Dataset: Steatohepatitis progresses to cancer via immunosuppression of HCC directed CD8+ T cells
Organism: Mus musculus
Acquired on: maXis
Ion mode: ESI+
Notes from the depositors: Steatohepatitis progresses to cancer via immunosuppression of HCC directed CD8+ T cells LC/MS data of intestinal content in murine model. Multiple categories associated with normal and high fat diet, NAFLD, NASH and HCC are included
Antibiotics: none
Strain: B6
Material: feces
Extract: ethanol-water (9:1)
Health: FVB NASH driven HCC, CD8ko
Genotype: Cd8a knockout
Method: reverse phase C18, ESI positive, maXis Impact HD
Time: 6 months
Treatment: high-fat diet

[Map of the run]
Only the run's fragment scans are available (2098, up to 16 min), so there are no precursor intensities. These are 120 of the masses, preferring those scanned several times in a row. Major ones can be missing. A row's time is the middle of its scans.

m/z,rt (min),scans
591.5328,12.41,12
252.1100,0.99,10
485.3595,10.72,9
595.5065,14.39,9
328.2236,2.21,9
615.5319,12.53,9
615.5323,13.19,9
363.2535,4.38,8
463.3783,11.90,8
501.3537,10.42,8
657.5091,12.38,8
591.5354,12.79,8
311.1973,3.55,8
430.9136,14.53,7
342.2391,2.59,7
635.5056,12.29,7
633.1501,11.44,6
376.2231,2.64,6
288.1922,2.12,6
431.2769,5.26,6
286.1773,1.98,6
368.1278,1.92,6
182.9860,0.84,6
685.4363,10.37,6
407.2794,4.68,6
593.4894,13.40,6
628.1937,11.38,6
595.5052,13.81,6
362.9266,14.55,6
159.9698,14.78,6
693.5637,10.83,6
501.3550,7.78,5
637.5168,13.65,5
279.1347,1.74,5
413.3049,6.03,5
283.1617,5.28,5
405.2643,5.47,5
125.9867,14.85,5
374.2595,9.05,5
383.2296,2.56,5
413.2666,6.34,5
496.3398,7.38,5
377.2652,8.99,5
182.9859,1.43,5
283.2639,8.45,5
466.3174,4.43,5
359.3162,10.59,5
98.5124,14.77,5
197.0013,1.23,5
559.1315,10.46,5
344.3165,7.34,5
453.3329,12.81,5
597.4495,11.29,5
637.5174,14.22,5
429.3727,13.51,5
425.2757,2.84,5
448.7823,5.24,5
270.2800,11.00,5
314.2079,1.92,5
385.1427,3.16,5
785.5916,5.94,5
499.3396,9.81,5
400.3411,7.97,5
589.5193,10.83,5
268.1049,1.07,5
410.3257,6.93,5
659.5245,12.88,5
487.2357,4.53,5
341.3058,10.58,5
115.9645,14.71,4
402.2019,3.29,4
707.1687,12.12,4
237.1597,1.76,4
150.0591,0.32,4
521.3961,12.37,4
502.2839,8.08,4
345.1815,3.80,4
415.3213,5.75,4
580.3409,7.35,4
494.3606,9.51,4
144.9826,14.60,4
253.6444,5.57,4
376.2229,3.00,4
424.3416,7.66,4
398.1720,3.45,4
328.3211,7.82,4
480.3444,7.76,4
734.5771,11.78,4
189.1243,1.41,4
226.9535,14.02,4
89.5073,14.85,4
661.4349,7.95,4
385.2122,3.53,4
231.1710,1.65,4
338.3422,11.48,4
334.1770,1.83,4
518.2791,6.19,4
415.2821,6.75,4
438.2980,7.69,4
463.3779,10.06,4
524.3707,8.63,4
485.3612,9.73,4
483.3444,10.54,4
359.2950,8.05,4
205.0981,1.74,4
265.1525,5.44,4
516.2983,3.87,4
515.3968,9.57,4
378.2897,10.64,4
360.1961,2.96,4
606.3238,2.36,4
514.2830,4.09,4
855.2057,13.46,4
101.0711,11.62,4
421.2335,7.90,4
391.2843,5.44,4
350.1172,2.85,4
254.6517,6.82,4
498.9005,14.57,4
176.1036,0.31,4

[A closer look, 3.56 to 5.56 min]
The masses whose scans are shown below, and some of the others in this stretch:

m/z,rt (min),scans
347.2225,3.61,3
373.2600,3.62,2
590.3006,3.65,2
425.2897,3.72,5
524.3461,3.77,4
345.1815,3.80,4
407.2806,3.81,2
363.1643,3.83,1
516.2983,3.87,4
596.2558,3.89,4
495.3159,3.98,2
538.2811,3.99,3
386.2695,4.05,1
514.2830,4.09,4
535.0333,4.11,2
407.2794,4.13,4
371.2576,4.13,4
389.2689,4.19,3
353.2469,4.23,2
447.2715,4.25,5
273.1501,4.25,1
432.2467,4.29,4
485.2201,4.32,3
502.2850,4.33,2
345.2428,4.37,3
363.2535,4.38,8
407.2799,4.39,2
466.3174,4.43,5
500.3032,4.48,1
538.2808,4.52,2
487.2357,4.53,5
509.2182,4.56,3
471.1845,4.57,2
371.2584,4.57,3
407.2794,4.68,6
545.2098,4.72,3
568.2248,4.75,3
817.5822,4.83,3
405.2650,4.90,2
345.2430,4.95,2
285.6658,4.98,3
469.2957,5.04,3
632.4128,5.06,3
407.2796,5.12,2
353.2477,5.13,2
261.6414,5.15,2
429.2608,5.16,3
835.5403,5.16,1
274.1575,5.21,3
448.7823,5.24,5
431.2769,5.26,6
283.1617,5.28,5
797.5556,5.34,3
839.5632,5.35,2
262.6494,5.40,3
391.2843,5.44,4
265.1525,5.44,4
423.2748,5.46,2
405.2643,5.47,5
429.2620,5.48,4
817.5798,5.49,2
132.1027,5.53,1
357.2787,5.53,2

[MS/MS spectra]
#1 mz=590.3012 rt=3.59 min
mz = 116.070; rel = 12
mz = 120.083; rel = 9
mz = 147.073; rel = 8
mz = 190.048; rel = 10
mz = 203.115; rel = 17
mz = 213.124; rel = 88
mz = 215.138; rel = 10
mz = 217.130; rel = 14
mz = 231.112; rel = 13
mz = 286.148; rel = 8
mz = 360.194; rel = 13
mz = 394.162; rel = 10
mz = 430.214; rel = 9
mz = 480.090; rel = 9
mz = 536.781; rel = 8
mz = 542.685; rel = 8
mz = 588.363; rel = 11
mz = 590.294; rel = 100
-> C29H44N5O6S+; most likely C29H43N5O6S as [M+H]+. No structure assigned. Class: Polypeptides. This scan alone may not settle the call.
Candidates for C29H43N5O6S [M+H]+, with the chance of each:
  CSCCC(NC(=O)C(N)C(C)C)C(=O)NC(Cc1ccccc1)C(=O)N1CCCC1C(=O)N1CCCC1C(=O)O (in silico) 0.16
  something else 0.84
Peak assignments:
  m/z 590.294 C29H44N5O6S+ (precursor)
  m/z 394.162 C23H24NO5+
  m/z 231.112 C13H15N2O2+
  m/z 217.130 C8H17N4O3+
  m/z 215.138 C10H19N2O3+
  m/z 213.124 C10H17N2O3+
  m/z 120.083 C5H14NS+
  m/z 116.070 C5H10NO2+

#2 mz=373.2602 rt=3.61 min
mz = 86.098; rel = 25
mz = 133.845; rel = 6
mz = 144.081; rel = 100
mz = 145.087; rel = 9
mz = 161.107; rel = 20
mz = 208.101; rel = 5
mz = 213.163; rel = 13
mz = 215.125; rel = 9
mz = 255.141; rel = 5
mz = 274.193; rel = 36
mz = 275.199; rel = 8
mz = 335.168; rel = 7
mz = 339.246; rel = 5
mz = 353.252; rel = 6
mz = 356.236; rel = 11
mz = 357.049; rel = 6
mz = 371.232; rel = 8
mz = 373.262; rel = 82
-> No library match. Candidate ion formulas, none certain: C21H33N4O2+, score 0.78; C19H38N2O3P+, score 0.12. Under C21H33N4O2+: assigned ions: 356.236 C21H30N3O2+, 274.193 C16H24N3O+, 213.163 C16H21+, 161.107 C10H13N2+, 144.081 C10H10N+, 86.098 C5H12N+. Precursor loses NH3 to 356.236.

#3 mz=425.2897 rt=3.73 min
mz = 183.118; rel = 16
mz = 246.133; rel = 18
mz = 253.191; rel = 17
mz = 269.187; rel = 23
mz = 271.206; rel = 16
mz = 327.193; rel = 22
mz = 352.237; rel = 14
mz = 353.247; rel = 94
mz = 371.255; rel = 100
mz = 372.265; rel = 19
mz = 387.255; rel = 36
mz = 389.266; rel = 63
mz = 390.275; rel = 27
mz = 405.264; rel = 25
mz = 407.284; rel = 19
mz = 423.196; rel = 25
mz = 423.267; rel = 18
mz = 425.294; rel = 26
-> Ion formula probably C24H41O6+. Class: Steroids and steroid derivatives.
Peak assignments:
  m/z 425.294 C24H41O6+ (precursor)
  m/z 389.266 C24H37O4+ (2 H2O lost)
  m/z 371.255 C24H35O3+ (3 H2O lost)
  m/z 353.247 C24H33O2+
  m/z 327.193 C21H27O3+
  m/z 183.118 C14H15+

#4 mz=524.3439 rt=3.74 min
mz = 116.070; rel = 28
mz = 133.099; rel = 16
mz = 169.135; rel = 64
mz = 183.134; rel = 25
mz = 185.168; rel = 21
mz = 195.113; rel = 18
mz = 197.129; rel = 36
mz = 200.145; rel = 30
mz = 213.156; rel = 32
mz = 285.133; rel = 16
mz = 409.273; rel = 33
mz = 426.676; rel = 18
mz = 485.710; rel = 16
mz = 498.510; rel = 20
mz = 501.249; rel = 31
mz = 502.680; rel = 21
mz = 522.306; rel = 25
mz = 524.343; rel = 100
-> Ion formula probably C26H46N5O6+. This scan alone may not settle the call.

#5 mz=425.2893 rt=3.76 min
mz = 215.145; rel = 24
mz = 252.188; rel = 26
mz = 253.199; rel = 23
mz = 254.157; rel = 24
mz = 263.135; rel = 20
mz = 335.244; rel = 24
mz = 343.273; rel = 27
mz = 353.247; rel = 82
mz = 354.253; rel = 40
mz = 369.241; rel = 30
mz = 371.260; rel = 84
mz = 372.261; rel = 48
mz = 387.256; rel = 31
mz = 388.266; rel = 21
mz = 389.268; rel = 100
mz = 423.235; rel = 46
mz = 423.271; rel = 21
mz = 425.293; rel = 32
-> Ion formula probably C24H41O6+.

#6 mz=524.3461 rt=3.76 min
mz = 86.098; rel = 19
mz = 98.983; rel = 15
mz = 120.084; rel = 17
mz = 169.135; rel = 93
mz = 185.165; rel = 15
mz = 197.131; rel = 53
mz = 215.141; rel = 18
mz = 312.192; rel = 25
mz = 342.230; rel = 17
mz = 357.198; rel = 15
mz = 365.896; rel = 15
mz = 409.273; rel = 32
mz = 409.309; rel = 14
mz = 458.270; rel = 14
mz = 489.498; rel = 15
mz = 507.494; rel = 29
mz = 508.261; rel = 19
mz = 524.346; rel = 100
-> Ion formula probably C26H46N5O6+. This scan alone may not settle the call.

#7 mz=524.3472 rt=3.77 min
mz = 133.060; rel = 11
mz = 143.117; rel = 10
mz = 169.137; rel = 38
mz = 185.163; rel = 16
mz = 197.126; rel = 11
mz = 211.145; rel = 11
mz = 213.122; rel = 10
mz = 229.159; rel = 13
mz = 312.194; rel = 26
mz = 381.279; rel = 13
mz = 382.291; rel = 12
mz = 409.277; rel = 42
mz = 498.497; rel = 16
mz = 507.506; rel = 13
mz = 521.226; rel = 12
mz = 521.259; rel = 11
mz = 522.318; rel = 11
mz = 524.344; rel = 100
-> Tentatively CC(C)CC(NC(=O)C(N)C(C)C)C(=O)N1CCCC1C(=O)NC(C(=O)N1CCCC1C(=O)O)C(C)C or a related isomer (C26H45N5O6, [M+H]+). Class: Polypeptides. This scan alone may not settle the call.
Candidates for C26H45N5O6 [M+H]+, with the chance of each:
  CC(C)CC(NC(=O)C(N)C(C)C)C(=O)N1CCCC1C(=O)NC(C(=O)N1CCCC1C(=O)O)C(C)C 0.36
  CCC(C)C(NC(=O)C(N)C(C)C)C(=O)N1CCCC1C(=O)NC(C(=O)N1CCCC1C(=O)O)C(C)C (in silico) 0.04
  something else 0.60
Peak assignments:
  m/z 524.344 C26H46N5O6+ (precursor)
  m/z 409.277 C21H37N4O4+
  m/z 312.194 C15H26N3O4+
  m/z 229.159 C16H21O+
  m/z 211.145 C11H19N2O2+
  m/z 197.126 C5H17N4O4+
  m/z 143.117 C7H15N2O+
  m/z 133.060 C4H9N2O3+

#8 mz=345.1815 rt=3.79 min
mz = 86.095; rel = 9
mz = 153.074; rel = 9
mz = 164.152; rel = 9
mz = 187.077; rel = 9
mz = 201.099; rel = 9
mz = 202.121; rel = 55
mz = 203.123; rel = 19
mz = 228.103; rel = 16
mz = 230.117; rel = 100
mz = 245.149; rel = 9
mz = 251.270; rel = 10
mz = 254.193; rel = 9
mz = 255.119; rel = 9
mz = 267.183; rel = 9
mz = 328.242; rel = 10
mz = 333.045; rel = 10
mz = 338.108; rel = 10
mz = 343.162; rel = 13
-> Ion formula probably C19H25N2O4+.
Peak assignments:
  m/z 254.193 C18H24N+ (CHNO4 lost)
  m/z 245.149 C11H21N2O4+
  m/z 230.117 C14H16NO2+
  m/z 228.103 C14H14NO2+
  m/z 202.121 C13H16NO+
  m/z 187.077 C12H11O2+
  m/z 86.095 C5H12N+

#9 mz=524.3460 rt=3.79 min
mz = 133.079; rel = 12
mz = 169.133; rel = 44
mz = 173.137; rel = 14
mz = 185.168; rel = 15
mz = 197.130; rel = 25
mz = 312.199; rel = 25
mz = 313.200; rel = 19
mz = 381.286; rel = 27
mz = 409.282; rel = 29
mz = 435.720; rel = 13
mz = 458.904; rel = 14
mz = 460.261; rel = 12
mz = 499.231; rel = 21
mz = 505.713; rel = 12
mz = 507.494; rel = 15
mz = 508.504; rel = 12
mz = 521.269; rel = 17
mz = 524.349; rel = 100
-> The ion is C26H46N5O6+. This scan alone may not settle the call.

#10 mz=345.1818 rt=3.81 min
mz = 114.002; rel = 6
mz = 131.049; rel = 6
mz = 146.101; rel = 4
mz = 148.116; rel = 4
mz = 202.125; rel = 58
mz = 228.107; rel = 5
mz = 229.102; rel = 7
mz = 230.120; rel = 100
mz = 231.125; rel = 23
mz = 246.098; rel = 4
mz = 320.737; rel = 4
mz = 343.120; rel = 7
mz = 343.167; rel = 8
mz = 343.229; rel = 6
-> The ion is C19H25N2O4+. This scan alone may not settle the call. Much of the strong signal is not assigned to this ion.

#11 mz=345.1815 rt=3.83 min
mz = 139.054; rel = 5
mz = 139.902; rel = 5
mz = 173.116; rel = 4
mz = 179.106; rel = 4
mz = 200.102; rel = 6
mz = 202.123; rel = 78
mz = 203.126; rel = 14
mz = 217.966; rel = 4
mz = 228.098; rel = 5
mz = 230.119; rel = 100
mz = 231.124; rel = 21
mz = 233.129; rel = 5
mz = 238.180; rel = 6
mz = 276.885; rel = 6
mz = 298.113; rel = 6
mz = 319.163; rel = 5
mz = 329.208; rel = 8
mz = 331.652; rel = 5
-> C19H25N2O4+; most likely C19H24N2O4 as [M+H]+. No structure assigned.
Candidates for C19H24N2O4 [M+H]+, with the chance of each:
  CC(C)C(NC(=O)C=Cc1ccccc1)C(=O)N1CCCC1C(=O)O 0.16
  O=C(O)C1CCCN1C(=O)C1CCCN1C(=O)CCc1ccccc1 (in silico) 0.07
  something else 0.77
Peak assignments:
  m/z 319.163 C17H23N2O4+ (C2H2 lost)
  m/z 230.119 C14H16NO2+
  m/z 202.123 C13H16NO+
  m/z 179.106 C11H15O2+
  m/z 173.116 C9H17O3+
  m/z 139.054 C11H7+

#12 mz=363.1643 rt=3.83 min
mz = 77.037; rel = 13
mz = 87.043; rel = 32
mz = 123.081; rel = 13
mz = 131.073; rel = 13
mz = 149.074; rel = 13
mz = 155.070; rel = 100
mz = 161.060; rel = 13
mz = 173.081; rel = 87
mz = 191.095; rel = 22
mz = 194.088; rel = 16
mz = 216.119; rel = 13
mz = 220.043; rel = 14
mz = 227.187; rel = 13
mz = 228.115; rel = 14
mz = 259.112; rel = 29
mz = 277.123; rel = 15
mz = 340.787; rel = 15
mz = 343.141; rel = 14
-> Ion formula probably C16H27O9+.
Candidates for C16H26O9 [M+H]+, with the chance of each:
  CC(O)CC(=O)OC(C)CC(=O)OC(C)CC(=O)OC(C)CC(=O)O 0.43
  something else 0.57
Peak assignments:
  m/z 173.081 C8H13O4+
  m/z 161.060 C10H9O2+
  m/z 155.070 C8H11O3+
  m/z 123.081 C8H11O+
  m/z 87.043 C4H7O2+
  m/z 77.037 C6H5+

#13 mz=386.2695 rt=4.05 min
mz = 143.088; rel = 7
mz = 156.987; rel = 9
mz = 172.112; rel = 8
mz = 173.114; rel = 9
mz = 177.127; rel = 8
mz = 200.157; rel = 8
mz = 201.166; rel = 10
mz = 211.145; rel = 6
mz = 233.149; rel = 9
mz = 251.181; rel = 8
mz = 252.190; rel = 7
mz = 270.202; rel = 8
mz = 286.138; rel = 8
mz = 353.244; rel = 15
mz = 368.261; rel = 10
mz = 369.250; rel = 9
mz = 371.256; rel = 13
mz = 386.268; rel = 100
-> Ion formula probably C24H36NO3+.

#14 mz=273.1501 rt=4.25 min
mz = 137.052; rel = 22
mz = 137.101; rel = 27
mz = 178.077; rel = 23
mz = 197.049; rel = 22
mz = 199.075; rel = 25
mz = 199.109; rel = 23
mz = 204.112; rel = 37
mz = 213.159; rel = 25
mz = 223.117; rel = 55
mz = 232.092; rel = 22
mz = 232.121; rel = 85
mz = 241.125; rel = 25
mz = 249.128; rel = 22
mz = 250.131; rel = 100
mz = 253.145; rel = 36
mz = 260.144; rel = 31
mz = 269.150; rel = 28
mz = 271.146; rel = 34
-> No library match. No formula scored well. Precursor loses HF to 253.145, CH4O to 241.125.

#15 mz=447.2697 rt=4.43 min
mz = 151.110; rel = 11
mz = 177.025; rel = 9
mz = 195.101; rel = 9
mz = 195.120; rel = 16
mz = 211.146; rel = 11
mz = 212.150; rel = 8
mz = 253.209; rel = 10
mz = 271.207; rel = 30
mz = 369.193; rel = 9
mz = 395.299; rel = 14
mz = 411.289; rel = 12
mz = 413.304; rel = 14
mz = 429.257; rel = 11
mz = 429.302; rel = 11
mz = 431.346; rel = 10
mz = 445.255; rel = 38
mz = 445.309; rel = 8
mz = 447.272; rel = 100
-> Ion formula probably C24H40NaO6+. This scan alone may not settle the call.

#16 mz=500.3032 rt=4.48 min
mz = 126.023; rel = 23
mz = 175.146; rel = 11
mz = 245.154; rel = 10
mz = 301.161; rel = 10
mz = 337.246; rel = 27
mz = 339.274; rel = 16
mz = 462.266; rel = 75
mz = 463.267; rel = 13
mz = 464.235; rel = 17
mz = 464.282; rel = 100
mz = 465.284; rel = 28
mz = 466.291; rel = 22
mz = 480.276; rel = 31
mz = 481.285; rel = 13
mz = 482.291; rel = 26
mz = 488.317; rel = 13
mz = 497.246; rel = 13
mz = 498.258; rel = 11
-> Ion formula probably C26H46NO6S+.

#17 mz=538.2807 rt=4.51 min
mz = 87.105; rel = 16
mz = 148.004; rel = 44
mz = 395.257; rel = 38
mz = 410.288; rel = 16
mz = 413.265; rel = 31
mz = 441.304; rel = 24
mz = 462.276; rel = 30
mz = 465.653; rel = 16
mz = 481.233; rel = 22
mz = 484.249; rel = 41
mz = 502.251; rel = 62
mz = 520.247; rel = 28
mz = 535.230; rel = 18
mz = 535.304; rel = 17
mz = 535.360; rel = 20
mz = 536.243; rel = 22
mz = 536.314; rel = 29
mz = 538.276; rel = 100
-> Ion formula probably C26H45NNaO7S+. Class: Steroids and steroid derivatives.
Peak assignments:
  m/z 538.276 C26H45NNaO7S+ (precursor)
  m/z 441.304 C25H45O4S+ (CNNaO3 lost)

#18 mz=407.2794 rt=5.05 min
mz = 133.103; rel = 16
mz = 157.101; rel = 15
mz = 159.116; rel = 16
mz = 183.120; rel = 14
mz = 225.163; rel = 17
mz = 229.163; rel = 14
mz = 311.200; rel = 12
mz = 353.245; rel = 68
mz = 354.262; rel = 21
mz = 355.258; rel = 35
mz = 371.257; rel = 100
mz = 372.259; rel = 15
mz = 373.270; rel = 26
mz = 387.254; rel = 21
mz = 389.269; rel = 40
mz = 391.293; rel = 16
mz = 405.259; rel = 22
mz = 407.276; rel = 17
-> The ion is C24H39O5+.
Peak assignments:
  m/z 407.276 C24H39O5+ (precursor)
  m/z 389.269 C24H37O4+ (H2O lost)
  m/z 371.257 C24H35O3+ (2 H2O lost)
  m/z 353.245 C24H33O2+ (3 H2O lost)
  m/z 311.200 C21H27O2+
  m/z 159.116 C12H15+
  m/z 157.101 C12H13+

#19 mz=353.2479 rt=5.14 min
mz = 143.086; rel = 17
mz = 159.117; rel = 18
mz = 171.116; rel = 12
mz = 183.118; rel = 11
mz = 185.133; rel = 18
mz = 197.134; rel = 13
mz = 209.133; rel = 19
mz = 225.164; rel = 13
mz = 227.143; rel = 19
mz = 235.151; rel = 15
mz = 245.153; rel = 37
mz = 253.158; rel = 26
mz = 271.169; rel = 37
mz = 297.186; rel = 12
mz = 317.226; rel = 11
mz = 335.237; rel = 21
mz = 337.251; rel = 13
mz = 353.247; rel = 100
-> The ion is C24H33O2+. Class: Steroids and steroid derivatives. Possibly formed in the source.
Peak assignments:
  m/z 353.247 C24H33O2+ (precursor)
  m/z 335.237 C24H31O+ (H2O lost)
  m/z 317.226 C24H29+ (2 H2O lost)
  m/z 297.186 C20H25O2+ (C4H8 lost)
  m/z 271.169 C18H23O2+ (C6H10 lost)
  m/z 253.158 C18H21O+
  m/z 245.153 C16H21O2+
  m/z 235.151 C18H19+
  m/z 227.143 C16H19O+
  m/z 225.164 C17H21+
  m/z 209.133 C16H17+
  m/z 197.134 C15H17+
  m/z 185.133 C14H17+
  m/z 183.118 C14H15+
  m/z 171.116 C13H15+
  m/z 159.117 C12H15+
  m/z 143.086 C11H11+

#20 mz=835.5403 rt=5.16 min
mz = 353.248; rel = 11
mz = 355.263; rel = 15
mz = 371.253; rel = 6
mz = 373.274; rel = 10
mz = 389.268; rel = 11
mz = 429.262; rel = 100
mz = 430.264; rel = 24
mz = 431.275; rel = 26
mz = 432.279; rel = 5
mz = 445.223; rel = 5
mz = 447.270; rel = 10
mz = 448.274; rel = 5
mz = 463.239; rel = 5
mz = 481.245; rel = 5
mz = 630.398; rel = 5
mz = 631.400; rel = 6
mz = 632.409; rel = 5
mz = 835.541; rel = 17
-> The ion is C48H76NaO10+. Class: Steroids and steroid derivatives.
Peak assignments:
  m/z 835.541 C48H76NaO10+ (precursor)
  m/z 631.400 C38H56NaO6+
  m/z 371.253 C22H36NaO3+

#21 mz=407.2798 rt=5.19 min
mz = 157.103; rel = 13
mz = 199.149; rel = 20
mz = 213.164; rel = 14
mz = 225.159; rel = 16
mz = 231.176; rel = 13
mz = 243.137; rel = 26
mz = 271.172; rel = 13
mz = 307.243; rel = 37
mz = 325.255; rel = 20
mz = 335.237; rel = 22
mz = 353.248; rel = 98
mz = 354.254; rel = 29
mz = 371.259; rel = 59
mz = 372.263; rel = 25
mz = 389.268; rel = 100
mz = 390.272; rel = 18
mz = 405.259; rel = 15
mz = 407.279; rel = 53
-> [M+H]+ of C24H38O5. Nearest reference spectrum 3-alpha-7-beta-12-keto, OC1CC2CC(O)CCC2(C)C2CC(=O)C3(C)C(C(C)CCC(=O)O)CCC3C12; the fit is partial, so an isomer is as likely.
Peak assignments:
  m/z 407.279 C24H39O5+ (precursor)
  m/z 389.268 C24H37O4+ (H2O lost)
  m/z 371.259 C24H35O3+ (2 H2O lost)
  m/z 353.248 C24H33O2+ (3 H2O lost)
  m/z 335.237 C24H31O+
  m/z 325.255 C23H33O+
  m/z 307.243 C23H31+
  m/z 231.176 C16H23O+
  m/z 213.164 C16H21+
  m/z 199.149 C15H19+
  m/z 157.103 C12H13+

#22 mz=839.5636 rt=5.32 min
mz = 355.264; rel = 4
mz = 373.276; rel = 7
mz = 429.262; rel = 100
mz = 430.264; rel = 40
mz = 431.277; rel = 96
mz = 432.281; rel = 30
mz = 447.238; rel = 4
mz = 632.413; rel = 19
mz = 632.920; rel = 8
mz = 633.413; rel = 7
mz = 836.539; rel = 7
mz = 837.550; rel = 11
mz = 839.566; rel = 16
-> The ion is C48H80NaO10+. Class: Steroids and steroid derivatives.
Peak assignments:
  m/z 839.566 C48H80NaO10+ (precursor)
  m/z 633.413 C38H58NaO6+
  m/z 373.276 C24H37O3+

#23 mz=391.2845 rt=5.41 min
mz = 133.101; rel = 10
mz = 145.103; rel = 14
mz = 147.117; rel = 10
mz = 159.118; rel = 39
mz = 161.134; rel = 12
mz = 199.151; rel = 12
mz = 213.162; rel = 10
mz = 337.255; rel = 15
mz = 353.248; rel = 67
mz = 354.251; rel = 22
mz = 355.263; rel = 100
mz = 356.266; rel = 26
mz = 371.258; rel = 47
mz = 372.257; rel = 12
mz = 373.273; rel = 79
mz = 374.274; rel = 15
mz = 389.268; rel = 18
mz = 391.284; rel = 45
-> The ion is C24H39O4+. Class: Steroids and steroid derivatives.
Peak assignments:
  m/z 391.284 C24H39O4+ (precursor)
  m/z 373.273 C24H37O3+ (H2O lost)
  m/z 355.263 C24H35O2+ (2 H2O lost)
  m/z 337.255 C24H33O+ (3 H2O lost)
  m/z 213.162 C16H21+
  m/z 161.134 C12H17+
  m/z 159.118 C12H15+
  m/z 147.117 C11H15+
  m/z 145.103 C11H13+
  m/z 133.101 C10H13+

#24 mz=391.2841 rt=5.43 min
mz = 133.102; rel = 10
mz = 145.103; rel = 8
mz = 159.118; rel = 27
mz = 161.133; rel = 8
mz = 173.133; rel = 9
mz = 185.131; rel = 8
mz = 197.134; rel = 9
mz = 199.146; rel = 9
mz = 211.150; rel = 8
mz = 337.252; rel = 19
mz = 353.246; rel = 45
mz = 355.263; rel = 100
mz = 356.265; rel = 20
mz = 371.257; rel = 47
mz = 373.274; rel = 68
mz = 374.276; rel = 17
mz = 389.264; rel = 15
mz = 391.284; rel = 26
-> The ion is C24H39O4+.
Peak assignments:
  m/z 391.284 C24H39O4+ (precursor)
  m/z 373.274 C24H37O3+ (H2O lost)
  m/z 355.263 C24H35O2+ (2 H2O lost)
  m/z 337.252 C24H33O+ (3 H2O lost)
  m/z 211.150 C16H19+
  m/z 197.134 C15H17+
  m/z 185.131 C14H17+
  m/z 173.133 C13H17+
  m/z 161.133 C12H17+
  m/z 159.118 C12H15+
  m/z 145.103 C11H13+
  m/z 133.102 C10H13+

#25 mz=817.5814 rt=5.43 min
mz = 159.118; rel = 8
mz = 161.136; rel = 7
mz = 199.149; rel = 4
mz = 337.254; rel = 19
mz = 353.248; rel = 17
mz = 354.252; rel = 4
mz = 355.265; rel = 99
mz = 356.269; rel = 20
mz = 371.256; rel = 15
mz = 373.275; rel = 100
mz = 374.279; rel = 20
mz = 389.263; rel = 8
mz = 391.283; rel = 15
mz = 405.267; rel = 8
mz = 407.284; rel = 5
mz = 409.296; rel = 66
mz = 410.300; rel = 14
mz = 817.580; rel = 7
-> The ion is C48H81O10+.
Peak assignments:
  m/z 817.580 C48H81O10+ (precursor)
  m/z 409.296 C24H41O5+
  m/z 405.267 C24H37O5+
  m/z 391.283 C24H39O4+
  m/z 373.275 C24H37O3+
  m/z 371.256 C24H35O3+
  m/z 355.265 C24H35O2+
  m/z 353.248 C24H33O2+
  m/z 337.254 C24H33O+
  m/z 199.149 C15H19+
  m/z 159.118 C12H15+

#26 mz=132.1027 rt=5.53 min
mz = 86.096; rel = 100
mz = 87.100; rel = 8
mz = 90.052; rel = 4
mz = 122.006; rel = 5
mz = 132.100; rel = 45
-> C6H14NO2+; most likely C6H13NO2 as [M+H]+. No structure assigned.
Candidates for C6H13NO2 [M+H]+, with the chance of each:
  2-(propylamino)propanoic acid, CCCNC(C)C(=O)O 0.07
  Leucine, CC(C)CC(N)C(=O)O 0.07
  something else 0.86
Peak assignments:
  m/z 86.096 C5H12N+ (CH2O2 lost)

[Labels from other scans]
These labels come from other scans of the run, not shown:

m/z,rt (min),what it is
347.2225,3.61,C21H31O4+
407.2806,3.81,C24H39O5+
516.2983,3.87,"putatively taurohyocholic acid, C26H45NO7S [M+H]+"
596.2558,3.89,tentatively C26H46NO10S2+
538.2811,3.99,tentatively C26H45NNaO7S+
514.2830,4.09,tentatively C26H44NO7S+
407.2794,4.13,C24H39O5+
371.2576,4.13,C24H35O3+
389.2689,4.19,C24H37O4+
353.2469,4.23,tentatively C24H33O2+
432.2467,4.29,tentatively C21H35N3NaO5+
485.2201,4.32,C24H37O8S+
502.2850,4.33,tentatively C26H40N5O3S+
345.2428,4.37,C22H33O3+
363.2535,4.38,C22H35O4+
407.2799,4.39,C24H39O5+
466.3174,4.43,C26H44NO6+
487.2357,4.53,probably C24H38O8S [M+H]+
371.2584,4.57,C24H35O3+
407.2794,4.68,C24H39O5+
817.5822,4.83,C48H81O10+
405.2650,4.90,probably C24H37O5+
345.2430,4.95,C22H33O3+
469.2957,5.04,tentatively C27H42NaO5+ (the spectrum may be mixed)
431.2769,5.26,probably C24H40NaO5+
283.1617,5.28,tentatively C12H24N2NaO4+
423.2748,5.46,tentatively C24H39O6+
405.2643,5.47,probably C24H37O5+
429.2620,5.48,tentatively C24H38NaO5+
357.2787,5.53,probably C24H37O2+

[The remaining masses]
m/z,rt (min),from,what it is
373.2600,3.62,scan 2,unassigned
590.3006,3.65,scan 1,probably C29H43N5O6S [M+H]+
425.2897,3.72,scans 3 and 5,tentatively C24H41O6+
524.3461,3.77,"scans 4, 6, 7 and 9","tentatively CC(C)CC(NC(=O)C(N)C(C)C)C(=O)N1CCCC1C(=O)NC(C(=O)N1CCCC1C(=O)O)C(C)C or an isomer, C26H45N5O6 [M+H]+"
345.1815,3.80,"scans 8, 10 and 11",probably C19H24N2O4 [M+H]+
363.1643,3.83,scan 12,tentatively C16H27O9+
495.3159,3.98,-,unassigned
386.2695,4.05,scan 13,tentatively C24H36NO3+
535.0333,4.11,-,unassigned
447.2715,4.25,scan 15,tentatively C24H40NaO6+
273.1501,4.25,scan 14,unassigned
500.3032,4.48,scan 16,tentatively C26H46NO6S+
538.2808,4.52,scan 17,tentatively C26H45NNaO7S+
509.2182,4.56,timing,probably [M+Na]+ of the molecule that gives 487.2357 (C24H38O8S)
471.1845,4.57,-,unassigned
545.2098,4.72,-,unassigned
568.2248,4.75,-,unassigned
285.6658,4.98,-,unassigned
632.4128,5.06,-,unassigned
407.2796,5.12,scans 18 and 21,"tentatively 3-alpha-7-beta-12-keto or an isomer, C24H38O5 [M+H]+"
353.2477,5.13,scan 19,C24H33O2+
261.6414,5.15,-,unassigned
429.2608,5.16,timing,probably [M+Na]+ of the molecule that gives 407.2796 (tentatively 3-alpha-7-beta-12-keto or an isomer)
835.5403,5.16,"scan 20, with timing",probably [2M+Na]+ of the molecule that gives 407.2796 (tentatively 3-alpha-7-beta-12-keto or an isomer)
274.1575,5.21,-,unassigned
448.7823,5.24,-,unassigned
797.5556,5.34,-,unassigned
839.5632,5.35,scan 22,C48H80NaO10+
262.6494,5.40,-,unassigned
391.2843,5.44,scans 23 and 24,C24H39O4+
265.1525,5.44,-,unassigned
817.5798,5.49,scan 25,C48H81O10+
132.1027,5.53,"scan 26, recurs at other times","probably C6H13NO2 [M+H]+ (perhaps background, or a peak's tail)"

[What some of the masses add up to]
- At 4.53 min, 2 masses probably come from one molecule, C24H38O8S: 487.2357 [M+H]+ and 509.2182 [M+Na]+.
- At 5.12 min, 3 masses probably come from one molecule, tentatively 3-alpha-7-beta-12-keto or an isomer (C24H38O5): 407.2796 [M+H]+, 429.2608 [M+Na]+ and 835.5403 [2M+Na]+.